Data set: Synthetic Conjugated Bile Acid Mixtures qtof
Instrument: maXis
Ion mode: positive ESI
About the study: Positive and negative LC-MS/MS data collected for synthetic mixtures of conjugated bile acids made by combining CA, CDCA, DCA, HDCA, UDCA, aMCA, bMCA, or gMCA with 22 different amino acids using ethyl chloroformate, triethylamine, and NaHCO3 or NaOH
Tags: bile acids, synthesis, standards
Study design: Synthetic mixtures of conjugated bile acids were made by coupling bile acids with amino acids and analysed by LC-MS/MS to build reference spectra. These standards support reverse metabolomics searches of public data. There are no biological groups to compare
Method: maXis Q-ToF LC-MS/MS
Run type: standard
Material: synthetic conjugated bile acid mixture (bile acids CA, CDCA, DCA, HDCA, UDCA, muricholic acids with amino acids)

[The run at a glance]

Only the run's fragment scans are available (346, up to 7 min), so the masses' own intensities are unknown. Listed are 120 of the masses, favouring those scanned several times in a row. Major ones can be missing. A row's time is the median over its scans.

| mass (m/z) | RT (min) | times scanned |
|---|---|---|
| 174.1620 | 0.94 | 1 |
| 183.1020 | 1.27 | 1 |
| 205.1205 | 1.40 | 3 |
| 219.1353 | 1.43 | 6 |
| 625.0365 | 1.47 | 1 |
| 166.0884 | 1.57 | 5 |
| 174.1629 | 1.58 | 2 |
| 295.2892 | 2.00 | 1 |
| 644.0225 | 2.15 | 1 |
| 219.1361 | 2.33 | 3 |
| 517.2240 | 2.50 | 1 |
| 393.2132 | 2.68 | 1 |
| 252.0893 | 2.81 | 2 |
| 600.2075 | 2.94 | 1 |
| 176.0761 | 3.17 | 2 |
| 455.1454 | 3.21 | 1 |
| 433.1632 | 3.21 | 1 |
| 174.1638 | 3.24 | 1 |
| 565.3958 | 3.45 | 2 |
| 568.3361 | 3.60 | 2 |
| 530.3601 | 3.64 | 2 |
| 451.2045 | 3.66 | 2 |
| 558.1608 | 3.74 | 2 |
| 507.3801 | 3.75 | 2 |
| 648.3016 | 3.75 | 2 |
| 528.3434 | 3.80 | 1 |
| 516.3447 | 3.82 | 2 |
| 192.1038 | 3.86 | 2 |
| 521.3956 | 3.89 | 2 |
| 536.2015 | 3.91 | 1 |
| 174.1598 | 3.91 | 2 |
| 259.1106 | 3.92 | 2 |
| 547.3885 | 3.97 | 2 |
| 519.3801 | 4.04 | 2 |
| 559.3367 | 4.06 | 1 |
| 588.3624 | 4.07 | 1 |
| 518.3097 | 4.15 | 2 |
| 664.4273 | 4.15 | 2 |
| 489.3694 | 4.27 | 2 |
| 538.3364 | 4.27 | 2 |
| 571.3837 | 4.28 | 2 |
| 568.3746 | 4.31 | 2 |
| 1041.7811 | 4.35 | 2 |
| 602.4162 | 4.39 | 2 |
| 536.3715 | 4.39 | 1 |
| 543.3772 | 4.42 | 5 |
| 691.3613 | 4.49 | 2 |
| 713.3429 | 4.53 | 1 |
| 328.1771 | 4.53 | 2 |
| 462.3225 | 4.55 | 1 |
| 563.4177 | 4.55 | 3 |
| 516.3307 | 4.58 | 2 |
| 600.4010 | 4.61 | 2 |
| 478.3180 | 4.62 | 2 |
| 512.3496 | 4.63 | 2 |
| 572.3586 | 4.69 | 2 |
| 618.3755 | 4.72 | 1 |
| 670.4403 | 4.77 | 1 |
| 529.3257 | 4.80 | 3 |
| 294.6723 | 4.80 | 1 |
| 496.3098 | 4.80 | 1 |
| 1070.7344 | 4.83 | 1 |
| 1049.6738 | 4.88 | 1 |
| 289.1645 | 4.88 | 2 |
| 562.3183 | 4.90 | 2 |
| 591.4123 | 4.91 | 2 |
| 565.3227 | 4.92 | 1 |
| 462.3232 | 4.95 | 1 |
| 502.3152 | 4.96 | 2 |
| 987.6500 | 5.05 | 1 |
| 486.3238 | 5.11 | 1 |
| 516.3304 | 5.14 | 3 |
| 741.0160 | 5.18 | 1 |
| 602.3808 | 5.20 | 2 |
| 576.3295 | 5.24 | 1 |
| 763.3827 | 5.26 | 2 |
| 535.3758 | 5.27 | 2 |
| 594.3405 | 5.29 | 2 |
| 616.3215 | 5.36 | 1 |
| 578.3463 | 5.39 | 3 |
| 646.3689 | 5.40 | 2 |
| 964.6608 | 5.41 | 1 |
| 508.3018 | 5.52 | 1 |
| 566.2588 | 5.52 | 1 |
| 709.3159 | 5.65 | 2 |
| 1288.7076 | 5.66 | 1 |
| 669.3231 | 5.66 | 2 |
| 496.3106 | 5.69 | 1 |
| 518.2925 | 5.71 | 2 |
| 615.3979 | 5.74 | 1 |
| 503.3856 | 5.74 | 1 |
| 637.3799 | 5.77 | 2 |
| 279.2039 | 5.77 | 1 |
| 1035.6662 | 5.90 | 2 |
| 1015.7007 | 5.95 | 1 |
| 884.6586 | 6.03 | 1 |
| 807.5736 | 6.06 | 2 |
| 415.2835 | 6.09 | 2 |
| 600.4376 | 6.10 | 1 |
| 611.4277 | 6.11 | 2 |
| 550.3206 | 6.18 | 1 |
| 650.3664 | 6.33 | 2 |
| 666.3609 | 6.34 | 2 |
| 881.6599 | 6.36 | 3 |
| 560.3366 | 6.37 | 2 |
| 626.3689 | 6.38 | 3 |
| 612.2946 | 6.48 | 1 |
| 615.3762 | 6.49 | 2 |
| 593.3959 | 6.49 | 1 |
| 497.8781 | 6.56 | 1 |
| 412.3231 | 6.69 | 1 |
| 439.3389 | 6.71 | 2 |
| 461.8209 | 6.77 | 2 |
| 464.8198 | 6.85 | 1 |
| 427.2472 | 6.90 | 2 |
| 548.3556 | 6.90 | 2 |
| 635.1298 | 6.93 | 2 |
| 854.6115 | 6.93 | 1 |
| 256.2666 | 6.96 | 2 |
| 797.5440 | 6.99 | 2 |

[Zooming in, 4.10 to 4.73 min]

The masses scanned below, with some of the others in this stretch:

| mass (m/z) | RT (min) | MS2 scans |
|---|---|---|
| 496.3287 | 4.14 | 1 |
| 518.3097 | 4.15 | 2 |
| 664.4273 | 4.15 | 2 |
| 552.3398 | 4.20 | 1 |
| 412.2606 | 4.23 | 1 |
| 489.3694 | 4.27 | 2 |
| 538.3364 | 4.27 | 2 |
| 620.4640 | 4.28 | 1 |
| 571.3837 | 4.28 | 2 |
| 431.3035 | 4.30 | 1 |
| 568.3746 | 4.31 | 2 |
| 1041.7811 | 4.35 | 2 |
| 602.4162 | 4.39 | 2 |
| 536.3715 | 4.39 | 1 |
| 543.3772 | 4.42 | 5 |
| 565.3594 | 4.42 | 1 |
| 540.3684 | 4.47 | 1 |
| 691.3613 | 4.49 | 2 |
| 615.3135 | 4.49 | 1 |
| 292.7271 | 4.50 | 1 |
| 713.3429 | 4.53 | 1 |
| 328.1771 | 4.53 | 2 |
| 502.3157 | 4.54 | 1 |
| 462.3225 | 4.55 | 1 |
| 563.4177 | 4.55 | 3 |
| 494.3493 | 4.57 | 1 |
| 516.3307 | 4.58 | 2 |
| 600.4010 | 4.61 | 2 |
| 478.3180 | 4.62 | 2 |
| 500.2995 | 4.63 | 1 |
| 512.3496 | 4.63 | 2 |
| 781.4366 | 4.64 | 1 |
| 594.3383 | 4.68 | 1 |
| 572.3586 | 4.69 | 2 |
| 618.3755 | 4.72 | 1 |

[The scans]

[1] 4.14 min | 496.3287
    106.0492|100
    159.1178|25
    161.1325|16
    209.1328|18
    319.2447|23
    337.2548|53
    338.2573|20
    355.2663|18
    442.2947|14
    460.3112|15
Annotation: Likely formula C27H45NO7 ([M+H]+, ion C27H46NO7+). (p = 0.95). Likely class: Steroids and steroid derivatives.
Peak assignments: 106.0492 C3H8NO3+ | 159.1178 C12H15+ | 161.1325 C12H17+ | 209.1328 C16H17+ | 319.2447 C24H31+ | 337.2548 C24H33O+ | 355.2663 C24H35O2+ | 442.2947 C27H40NO4+ (3 H2O lost)

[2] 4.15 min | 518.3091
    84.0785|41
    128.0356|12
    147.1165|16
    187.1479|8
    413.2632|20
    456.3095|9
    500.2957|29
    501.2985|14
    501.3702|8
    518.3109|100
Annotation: Comes out with scan 1, and together they fit one molecule, C27H45NO7, as [M+H]+ there and [M+Na]+ here. That would make the ion C27H45NNaO7+.

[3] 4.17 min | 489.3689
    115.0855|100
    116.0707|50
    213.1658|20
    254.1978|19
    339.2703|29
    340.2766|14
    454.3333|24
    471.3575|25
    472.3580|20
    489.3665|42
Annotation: Composition C29H49N2O4+; not identified further. (p = 0.99). Likely class: Steroids and steroid derivatives.
Peak assignments: 116.0707 C5H10NO2+ | 213.1658 C16H21+ | 454.3333 C29H44NO3+ (H2O + NH3 lost) | 471.3575 C29H47N2O3+ (H2O lost) | 489.3665 C29H49N2O4+ precursor

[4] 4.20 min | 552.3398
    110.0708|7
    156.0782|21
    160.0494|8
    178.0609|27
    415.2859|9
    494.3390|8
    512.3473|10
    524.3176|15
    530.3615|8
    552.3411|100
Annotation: Neutral formula C30H47N3O5 ([M+Na]+); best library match His-CDCA, SMILES CC(CCC(=O)NC(Cc1c[nH]cn1)C(=O)O)C1CCC2C3C(O)CC4CC(O)CCC4(C)C3CCC12C. Alternative with the same formula: His-HDCA (CC(CCC(=O)NC(Cc1c[nH]cn1)C(=O)O)C1CCC2C3CC(O)C4CC(O)CCC4(C)C3CCC12C).
Peak assignments: 110.0708 C5H8N3+ | 160.0494 C6H7N3NaO+ | 178.0609 C8H8N3O2+ | 552.3411 C30H47N3NaO5+ precursor

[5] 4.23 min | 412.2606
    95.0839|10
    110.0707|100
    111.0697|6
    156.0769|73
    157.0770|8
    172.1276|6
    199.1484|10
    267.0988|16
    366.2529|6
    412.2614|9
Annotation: Likely formula C24H33N3O3 ([M+H]+, ion C24H34N3O3+). (p = 0.83). Likely class: Carboxylic acids and derivatives.
Peak assignments: 110.0707 C5H8N3+ | 156.0769 C6H10N3O2+ | 157.0770 C10H9N2+ | 199.1484 C15H19+ | 366.2529 C23H32N3O+ (CH2O2 lost) | 412.2614 C24H34N3O3+ precursor

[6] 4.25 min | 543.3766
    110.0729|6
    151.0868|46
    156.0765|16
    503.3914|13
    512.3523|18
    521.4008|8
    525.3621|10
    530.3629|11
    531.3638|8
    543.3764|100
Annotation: [M+Na]+ of C30H52N2O5; a weak lead is Lys-DCA, CC(CCC(=O)NC(CCCCN)C(=O)O)C1CCC2C3CCC4CC(O)CCC4(C)C3CC(O)C12C or something close to it.

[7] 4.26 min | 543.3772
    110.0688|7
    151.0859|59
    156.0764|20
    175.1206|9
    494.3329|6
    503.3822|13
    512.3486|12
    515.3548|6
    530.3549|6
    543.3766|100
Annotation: Best ion formula, uncertain: C30H52N2NaO5+. This scan alone may not settle the call.

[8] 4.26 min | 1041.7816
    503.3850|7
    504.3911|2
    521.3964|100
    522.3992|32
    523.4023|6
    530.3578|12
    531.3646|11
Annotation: Appears at about the same time as scan 6, and together they fit one molecule, C30H52N2O5, as [M+Na]+ there and [2M+H]+ here. So this ion is probably C60H105N4O10+.

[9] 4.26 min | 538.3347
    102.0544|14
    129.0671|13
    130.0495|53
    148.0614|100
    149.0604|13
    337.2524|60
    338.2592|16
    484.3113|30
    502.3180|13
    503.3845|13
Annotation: Small ions: 102.0544 C4H8NO2+.

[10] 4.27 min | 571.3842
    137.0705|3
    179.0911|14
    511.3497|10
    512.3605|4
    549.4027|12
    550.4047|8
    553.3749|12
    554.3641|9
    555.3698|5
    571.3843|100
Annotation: Arg-UDCA, CC(CCC(=O)NC(CCCNC(=N)N)C(=O)O)C1CCC2C3C(O)CC4CC(O)CCC4(C)C3CCC12C or a close isomer (C30H52N4O5, [M+Na]+). (p = 0.92). Likely class: Steroids and steroid derivatives.
Peak assignments: 137.0705 C7H9N2O+ | 511.3497 C29H48N2NaO4+ (CH4N2O lost) | 512.3605 C29H49N2NaO4+• | 553.3749 C30H50N4NaO4+ (H2O lost) | 555.3698 C30H50N3NaO5+• | 571.3843 C30H52N4NaO5+ precursor
Possible structures for C30H52N4O5 [M+Na]+ (probability): 10% Arg-UDCA, CC(CCC(=O)NC(CCCNC(=N)N)C(=O)O)C1CCC2C3C(O)CC4CC(O)CCC4(C)C3CCC12C | 7% Arg-HDCA, CC(CCC(=O)NC(CCCNC(=N)N)C(=O)O)C1CCC2C3CC(O)C4CC(O)CCC4(C)C3CCC12C (in silico) | 4% Arg-DCA, CC(CCC(=O)NC(CCCNC(=N)N)C(=O)O)C1CCC2C3CCC4CC(O)CCC4(C)C3CC(O)C12C | 79% not listed

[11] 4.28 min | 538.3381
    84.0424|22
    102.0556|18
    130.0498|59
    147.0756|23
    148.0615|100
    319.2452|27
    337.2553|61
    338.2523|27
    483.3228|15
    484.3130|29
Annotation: Small ions: 130.0498 C5H8NO3+, 102.0556 C4H8NO2+.

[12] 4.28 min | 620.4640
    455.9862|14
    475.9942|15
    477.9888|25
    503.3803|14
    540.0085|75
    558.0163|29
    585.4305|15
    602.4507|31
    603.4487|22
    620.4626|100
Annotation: Likely formula C35H61N3O6 ([M+H]+, ion C35H62N3O6+). Some main peaks are unassigned, so the spectrum may be mixed.

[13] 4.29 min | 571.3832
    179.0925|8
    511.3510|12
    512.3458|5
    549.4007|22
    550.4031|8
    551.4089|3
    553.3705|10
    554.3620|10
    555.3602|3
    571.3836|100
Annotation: Composition C30H52N4NaO5+; not identified further. (p = 0.99). Likely class: Steroids and steroid derivatives.
Peak assignments: 511.3510 C29H48N2NaO4+ (CH4N2O lost) | 512.3458 C28H47N3NaO4+ (C2H5NO lost) | 553.3705 C30H50N4NaO4+ (H2O lost) | 554.3620 C30H49N3NaO5+ (NH3 lost) | 571.3836 C30H52N4NaO5+ precursor

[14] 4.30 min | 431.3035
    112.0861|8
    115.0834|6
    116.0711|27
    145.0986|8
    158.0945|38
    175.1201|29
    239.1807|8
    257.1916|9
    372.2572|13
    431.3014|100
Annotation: Small ions: 116.0711 C5H10NO2+. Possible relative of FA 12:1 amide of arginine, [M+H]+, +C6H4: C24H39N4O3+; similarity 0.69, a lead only.

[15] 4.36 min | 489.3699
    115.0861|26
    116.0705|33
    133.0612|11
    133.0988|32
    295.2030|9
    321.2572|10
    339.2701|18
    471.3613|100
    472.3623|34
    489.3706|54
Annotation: Composition C29H49N2O4+; not identified further. (p = 0.99). Likely class: Steroids and steroid derivatives.
Peak assignments: 115.0861 C5H11N2O+ | 116.0705 C5H10NO2+ | 133.0612 C4H9N2O3+ | 295.2030 C16H27N2O3+ | 471.3613 C29H47N2O3+ (H2O lost) | 489.3706 C29H49N2O4+ precursor

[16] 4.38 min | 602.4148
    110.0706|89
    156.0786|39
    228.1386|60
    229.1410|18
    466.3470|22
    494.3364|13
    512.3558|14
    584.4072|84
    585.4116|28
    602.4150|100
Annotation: Neutral losses: H2O to 584.4072.

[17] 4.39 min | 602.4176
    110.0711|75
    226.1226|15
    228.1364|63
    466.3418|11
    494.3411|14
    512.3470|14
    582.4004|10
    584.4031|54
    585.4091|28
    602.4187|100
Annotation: Small ions: 110.0711 C5H8N3+. Possible markers: 110.0711 (histidine immonium).

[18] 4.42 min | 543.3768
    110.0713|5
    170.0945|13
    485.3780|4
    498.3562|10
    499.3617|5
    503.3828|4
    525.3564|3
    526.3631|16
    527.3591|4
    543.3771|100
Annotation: Composition C30H52N2NaO5+; not identified further. (p = 0.99). Likely class: Steroids and steroid derivatives.
Peak assignments: 170.0945 C10H13NNa+ | 485.3780 C30H49N2O3+ | 498.3562 C29H49NNaO4+ (CH3NO lost) | 527.3591 C30H50NNaO5+• | 543.3771 C30H52N2NaO5+ precursor

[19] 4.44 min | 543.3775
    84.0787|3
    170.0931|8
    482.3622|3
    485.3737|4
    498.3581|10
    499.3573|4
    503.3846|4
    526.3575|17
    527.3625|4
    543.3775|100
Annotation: C30H52N2O5, seen as [M+Na]+. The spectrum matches Lys-CDCA, CC(CCC(=O)NC(CCCCN)C(=O)O)C1CCC2C3C(O)CC4CC(O)CCC4(C)C3CCC12C (MSI level 2).
Peak assignments: 482.3622 C29H49NNaO3+ (CH3NO2 lost) | 498.3581 C29H49NNaO4+ (CH3NO lost) | 543.3775 C30H52N2NaO5+ precursor

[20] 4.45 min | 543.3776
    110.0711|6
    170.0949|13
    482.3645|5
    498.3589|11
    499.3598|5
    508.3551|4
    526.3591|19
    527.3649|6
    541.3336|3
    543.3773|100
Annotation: C30H52N2O5, seen as [M+Na]+. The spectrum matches Lys-CDCA, CC(CCC(=O)NC(CCCCN)C(=O)O)C1CCC2C3C(O)CC4CC(O)CCC4(C)C3CCC12C (MSI level 2).
Peak assignments: 170.0949 C10H13NNa+ | 482.3645 C29H49NNaO3+ (CH3NO2 lost) | 498.3589 C29H49NNaO4+ (CH3NO lost) | 543.3773 C30H52N2NaO5+ precursor

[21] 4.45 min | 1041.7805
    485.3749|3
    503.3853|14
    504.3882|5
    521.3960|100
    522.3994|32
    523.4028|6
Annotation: Elutes with scan 19, and the two masses fit one molecule, C30H52N2O5, as [M+Na]+ there and [2M+H]+ here. So this ion is probably C60H105N4O10+.

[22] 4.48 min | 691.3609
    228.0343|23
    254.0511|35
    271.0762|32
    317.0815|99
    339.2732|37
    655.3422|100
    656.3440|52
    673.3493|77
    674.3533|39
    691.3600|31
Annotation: Neutral losses: H2O to 673.3493, 2 H2O to 655.3422.

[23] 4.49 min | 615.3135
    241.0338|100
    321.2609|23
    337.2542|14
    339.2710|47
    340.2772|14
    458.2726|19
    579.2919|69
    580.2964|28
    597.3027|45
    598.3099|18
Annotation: Likely formula C30H50N2O7S2 ([M+H]+, ion C30H51N2O7S2+). (p = 0.90). Likely class: Steroids and steroid derivatives.
Peak assignments: 458.2726 C27H40NO3S+ | 579.2919 C30H47N2O5S2+ (2 H2O lost) | 597.3027 C30H49N2O6S2+ (H2O lost) | 598.3099 C30H50N2O6S2+•
Possible structures for C30H50N2O7S2 [M+H]+ (probability): 23% CC(CCC(=O)NC(CSSCC(N)C(=O)O)C(=O)O)C1CCC2C3CCC4CC(O)CCC4(C)C3CC(O)C12C (in silico) | 77% not listed

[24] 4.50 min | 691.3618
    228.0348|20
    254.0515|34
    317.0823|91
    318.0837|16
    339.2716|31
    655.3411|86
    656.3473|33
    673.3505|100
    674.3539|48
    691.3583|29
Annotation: Neutral losses: H2O to 673.3505, 2 H2O to 655.3411.

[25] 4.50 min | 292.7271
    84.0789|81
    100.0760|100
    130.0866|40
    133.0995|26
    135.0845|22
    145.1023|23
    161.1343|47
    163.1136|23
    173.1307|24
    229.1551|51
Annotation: Unassigned.

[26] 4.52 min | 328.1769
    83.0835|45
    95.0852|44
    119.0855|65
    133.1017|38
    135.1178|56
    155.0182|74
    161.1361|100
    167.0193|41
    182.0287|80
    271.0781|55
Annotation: Small ions: 135.1178 C10H15+, 133.1017 C10H13+, 119.0855 C9H11+, 95.0852 C7H11+.

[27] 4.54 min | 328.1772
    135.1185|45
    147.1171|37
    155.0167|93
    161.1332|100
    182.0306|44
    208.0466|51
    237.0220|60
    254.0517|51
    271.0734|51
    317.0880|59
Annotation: Small ions: 161.1332 C12H17+, 147.1171 C11H15+.

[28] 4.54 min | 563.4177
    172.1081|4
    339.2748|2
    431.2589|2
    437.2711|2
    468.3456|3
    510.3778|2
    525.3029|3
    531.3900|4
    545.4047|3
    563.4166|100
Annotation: Composition C31H55N4O5+; not identified further. This scan alone may not settle the call.

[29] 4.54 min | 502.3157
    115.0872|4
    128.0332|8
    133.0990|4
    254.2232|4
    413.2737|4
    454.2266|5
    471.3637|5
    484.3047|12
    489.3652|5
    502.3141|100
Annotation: [M+Na]+ of C27H45NO6; probably Ala-CA, CC(NC(=O)CCC(C)C1CCC2C3C(O)CC4CC(O)CCC4(C)C3CC(O)C12C)C(=O)O or a near isomer. (p = 0.70). Likely class: Steroids and steroid derivatives. This scan alone may not settle the call.
Peak assignments: 128.0332 C3H7NNaO3+ | 484.3047 C27H43NNaO5+ (H2O lost) | 502.3141 C27H45NNaO6+ precursor

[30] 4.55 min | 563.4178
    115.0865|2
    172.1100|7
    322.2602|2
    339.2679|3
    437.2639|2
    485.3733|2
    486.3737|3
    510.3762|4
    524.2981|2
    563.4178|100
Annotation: Likely formula C31H54N4O5 ([M+H]+, ion C31H55N4O5+). This scan alone may not settle the call. (p = 0.88).
Peak assignments: 115.0865 C5H11N2O+ | 322.2602 C16H36NO5+ | 486.3737 C29H48N3O3+ (C2H7NO2 lost) | 510.3762 C27H50N4O5+• | 563.4178 C31H55N4O5+ precursor
Possible structures for C31H54N4O5 [M+H]+ (probability): 6% COC(=O)C(CCCNC(=N)N)NC(=O)CCC(C)C1CCC2C3CC(O)C4CC(O)CCC4(C)C3CCC12C (in silico) | 6% COC(=O)C(CCCNC(=N)N)NC(=O)CCC(C)C1CCC2C3C(O)CC4CC(O)CCC4(C)C3CCC12C (in silico) | 88% not listed

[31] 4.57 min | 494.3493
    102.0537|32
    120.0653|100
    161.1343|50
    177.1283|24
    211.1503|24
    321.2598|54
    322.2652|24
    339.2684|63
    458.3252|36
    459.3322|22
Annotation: Best ion formula, uncertain: C28H48NO6+. This ion alone may not settle the call.

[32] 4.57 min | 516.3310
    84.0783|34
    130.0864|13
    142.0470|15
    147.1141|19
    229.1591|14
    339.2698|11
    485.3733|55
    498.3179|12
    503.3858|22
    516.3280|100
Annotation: Best ion formula, uncertain: C28H47NNaO6+.

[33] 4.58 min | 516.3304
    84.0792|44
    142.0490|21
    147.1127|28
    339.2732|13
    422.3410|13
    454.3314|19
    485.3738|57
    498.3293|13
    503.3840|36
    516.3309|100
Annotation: Composition C28H47NNaO6+; not identified further. This scan alone may not settle the call.

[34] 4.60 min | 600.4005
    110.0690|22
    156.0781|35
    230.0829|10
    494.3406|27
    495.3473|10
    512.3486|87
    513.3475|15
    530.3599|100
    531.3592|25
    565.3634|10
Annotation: Best ion formula, uncertain: C34H54N3O6+. (p = 0.53).
Peak assignments: 156.0781 C6H10N3O2+ | 230.0829 C13H12NO3+ | 494.3406 C30H44N3O3+ | 512.3486 C30H46N3O4+ (C4H8O2 lost) | 530.3599 C30H48N3O5+ (C4H6O lost) | 565.3634 C34H49N2O5+ (H2O + NH3 lost)

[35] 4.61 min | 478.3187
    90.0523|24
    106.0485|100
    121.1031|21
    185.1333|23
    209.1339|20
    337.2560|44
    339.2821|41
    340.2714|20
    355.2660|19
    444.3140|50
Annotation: Composition C27H44NO6+; not identified further.

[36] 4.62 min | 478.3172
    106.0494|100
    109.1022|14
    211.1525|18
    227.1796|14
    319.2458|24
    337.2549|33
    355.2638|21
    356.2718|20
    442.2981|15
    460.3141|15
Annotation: [M+H]+ of C27H43NO6; a weak lead is 7-oxoserinolithocholic acid, CC(CCC(=O)NC(CO)C(=O)O)C1CCC2C3C(=O)CC4CC(O)CCC4(C)C3CCC12C or something close to it. (p = 0.51). Likely class: Steroids and steroid derivatives.
Peak assignments: 106.0494 C3H8NO3+ | 109.1022 C8H13+ | 227.1796 C17H23+ | 337.2549 C24H33O+ | 355.2638 C24H35O2+ | 356.2718 C24H36O2+• | 442.2981 C27H40NO4+ (2 H2O lost)
Possible structures for C27H43NO6 [M+H]+ (probability): 28% 7-oxoserinolithocholic acid, CC(CCC(=O)NC(CO)C(=O)O)C1CCC2C3C(=O)CC4CC(O)CCC4(C)C3CCC12C | 72% not listed

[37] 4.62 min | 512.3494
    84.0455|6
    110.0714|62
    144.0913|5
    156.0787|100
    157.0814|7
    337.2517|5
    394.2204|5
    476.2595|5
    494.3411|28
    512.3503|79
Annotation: [M+H-H2O]+ of C30H47N3O5; probably His-CDCA, CC(CCC(=O)NC(Cc1cnc[nH]1)C(=O)O)C1CCC2C3C(O)CC4CC(O)CCC4(C)C3CCC12C or a near isomer. (p = 0.74). Likely class: Steroids and steroid derivatives.
Peak assignments: 84.0455 C4H6NO+ | 110.0714 C5H8N3+ | 494.3411 C30H44N3O3+ (H2O lost) | 512.3503 C30H46N3O4+ precursor
Possible structures for C30H47N3O5 [M+H-H2O]+ (probability): 10% His-CDCA, CC(CCC(=O)NC(Cc1cnc[nH]1)C(=O)O)C1CCC2C3C(O)CC4CC(O)CCC4(C)C3CCC12C | 90% not listed

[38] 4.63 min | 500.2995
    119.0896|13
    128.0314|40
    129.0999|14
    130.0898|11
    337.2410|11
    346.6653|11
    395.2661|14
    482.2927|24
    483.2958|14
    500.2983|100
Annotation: Elutes with scan 36, and together they fit one molecule, C27H43NO6, as [M+H]+ there and [M+Na]+ here. The ion is then C27H43NNaO6+.

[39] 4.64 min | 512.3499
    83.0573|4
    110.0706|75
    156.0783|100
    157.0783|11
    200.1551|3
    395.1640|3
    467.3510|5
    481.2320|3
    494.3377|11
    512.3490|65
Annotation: Composition C30H46N3O4+; not identified further. (p = 1.00). Likely class: Steroids and steroid derivatives.
Peak assignments: 110.0706 C5H8N3+ | 494.3377 C30H44N3O3+ (H2O lost) | 512.3490 C30H46N3O4+ precursor

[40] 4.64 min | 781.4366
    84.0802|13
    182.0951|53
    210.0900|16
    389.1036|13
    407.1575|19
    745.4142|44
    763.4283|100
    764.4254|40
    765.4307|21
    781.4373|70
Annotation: Neutral losses: H2O to 763.4283, 2 H2O to 745.4142. Small ions: 84.0802 C5H10N+.

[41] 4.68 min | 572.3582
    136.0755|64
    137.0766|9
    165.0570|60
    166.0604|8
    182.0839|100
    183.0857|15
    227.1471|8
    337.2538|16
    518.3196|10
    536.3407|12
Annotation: Composition C33H50NO7+; not identified further. This scan alone may not settle the call. (p = 0.92).
Peak assignments: 136.0755 C8H10NO+ | 165.0570 C12H7N+• | 337.2538 C24H33O+ | 536.3407 C33H46NO5+ (2 H2O lost)

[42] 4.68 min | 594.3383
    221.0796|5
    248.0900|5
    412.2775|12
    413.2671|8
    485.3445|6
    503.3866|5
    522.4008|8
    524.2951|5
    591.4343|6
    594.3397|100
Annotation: Composition C33H49NNaO7+; not identified further. This scan alone may not settle the call.

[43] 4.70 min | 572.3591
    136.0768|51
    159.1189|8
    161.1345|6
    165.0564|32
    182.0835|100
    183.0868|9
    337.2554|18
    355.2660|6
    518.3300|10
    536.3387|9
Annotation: Composition C33H50NO7+; not identified further. This scan alone may not settle the call.

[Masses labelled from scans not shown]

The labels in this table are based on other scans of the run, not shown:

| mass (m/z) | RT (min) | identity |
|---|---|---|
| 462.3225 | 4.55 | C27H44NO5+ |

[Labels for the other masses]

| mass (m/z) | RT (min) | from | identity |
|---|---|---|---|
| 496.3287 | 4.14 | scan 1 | probably C27H45NO7 [M+H]+ |
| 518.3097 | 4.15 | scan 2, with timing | probably [M+Na]+ of the molecule that gives 496.3287 (C27H45NO7) |
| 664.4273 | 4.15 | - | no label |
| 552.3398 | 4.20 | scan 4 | putatively His-CDCA or an isomer, C30H47N3O5 [M+Na]+ |
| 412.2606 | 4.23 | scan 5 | probably C24H33N3O3 [M+H]+ |
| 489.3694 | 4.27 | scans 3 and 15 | C29H49N2O4+ |
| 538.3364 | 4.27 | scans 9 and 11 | no label |
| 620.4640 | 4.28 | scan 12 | probably C35H61N3O6 [M+H]+ (the spectrum may be mixed) |
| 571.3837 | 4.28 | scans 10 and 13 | Arg-UDCA or an isomer, C30H52N4O5 [M+Na]+ |
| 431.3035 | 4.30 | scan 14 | no label |
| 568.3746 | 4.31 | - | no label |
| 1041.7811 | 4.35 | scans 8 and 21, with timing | probably [2M+H]+ of the molecule that gives 543.3772 (putatively Lys-CDCA) |
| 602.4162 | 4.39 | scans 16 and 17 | no label |
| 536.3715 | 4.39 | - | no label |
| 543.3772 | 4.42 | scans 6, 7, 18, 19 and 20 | putatively Lys-CDCA, C30H52N2O5 [M+Na]+ |
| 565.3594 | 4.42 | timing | probably [M+2Na-H]+ of the molecule that gives 543.3772 (putatively Lys-CDCA) |
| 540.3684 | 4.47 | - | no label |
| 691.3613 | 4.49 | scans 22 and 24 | no label |
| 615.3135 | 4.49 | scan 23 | probably C30H50N2O7S2 [M+H]+ |
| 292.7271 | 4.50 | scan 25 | no label |
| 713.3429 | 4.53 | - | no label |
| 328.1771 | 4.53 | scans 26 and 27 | no label |
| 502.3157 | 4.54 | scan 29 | likely Ala-CA or an isomer, C27H45NO6 [M+Na]+ |
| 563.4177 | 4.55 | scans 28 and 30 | probably C31H54N4O5 [M+H]+ |
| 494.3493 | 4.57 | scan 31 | tentatively C28H48NO6+ |
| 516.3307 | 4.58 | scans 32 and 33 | tentatively C28H47NNaO6+ |
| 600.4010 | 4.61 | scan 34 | tentatively C34H54N3O6+ |
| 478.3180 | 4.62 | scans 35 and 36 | tentatively 7-oxoserinolithocholic acid or an isomer, C27H43NO6 [M+H]+ |
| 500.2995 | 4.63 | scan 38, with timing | probably [M+Na]+ of the molecule that gives 478.3180 (tentatively 7-oxoserinolithocholic acid or an isomer) |
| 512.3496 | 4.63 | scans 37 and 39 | likely His-CDCA or an isomer, C30H47N3O5 [M+H-H2O]+ |
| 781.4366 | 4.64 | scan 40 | no label |
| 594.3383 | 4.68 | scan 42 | probably C33H49NNaO7+ |
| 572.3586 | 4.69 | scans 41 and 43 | probably C33H50NO7+ |
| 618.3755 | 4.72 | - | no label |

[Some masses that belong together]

- At 4.14 min, 2 masses probably come from one molecule, C27H45NO7: 496.3287 [M+H]+ and 518.3097 [M+Na]+.
- At 4.42 min, 3 masses probably come from one molecule, putatively Lys-CDCA (C30H52N2O5): 543.3772 [M+Na]+, 565.3594 [M+2Na-H]+ and 1041.7811 [2M+H]+.
- At 4.62 min, 2 masses probably come from one molecule, tentatively 7-oxoserinolithocholic acid or an isomer (C27H43NO6): 478.3180 [M+H]+ and 500.2995 [M+Na]+.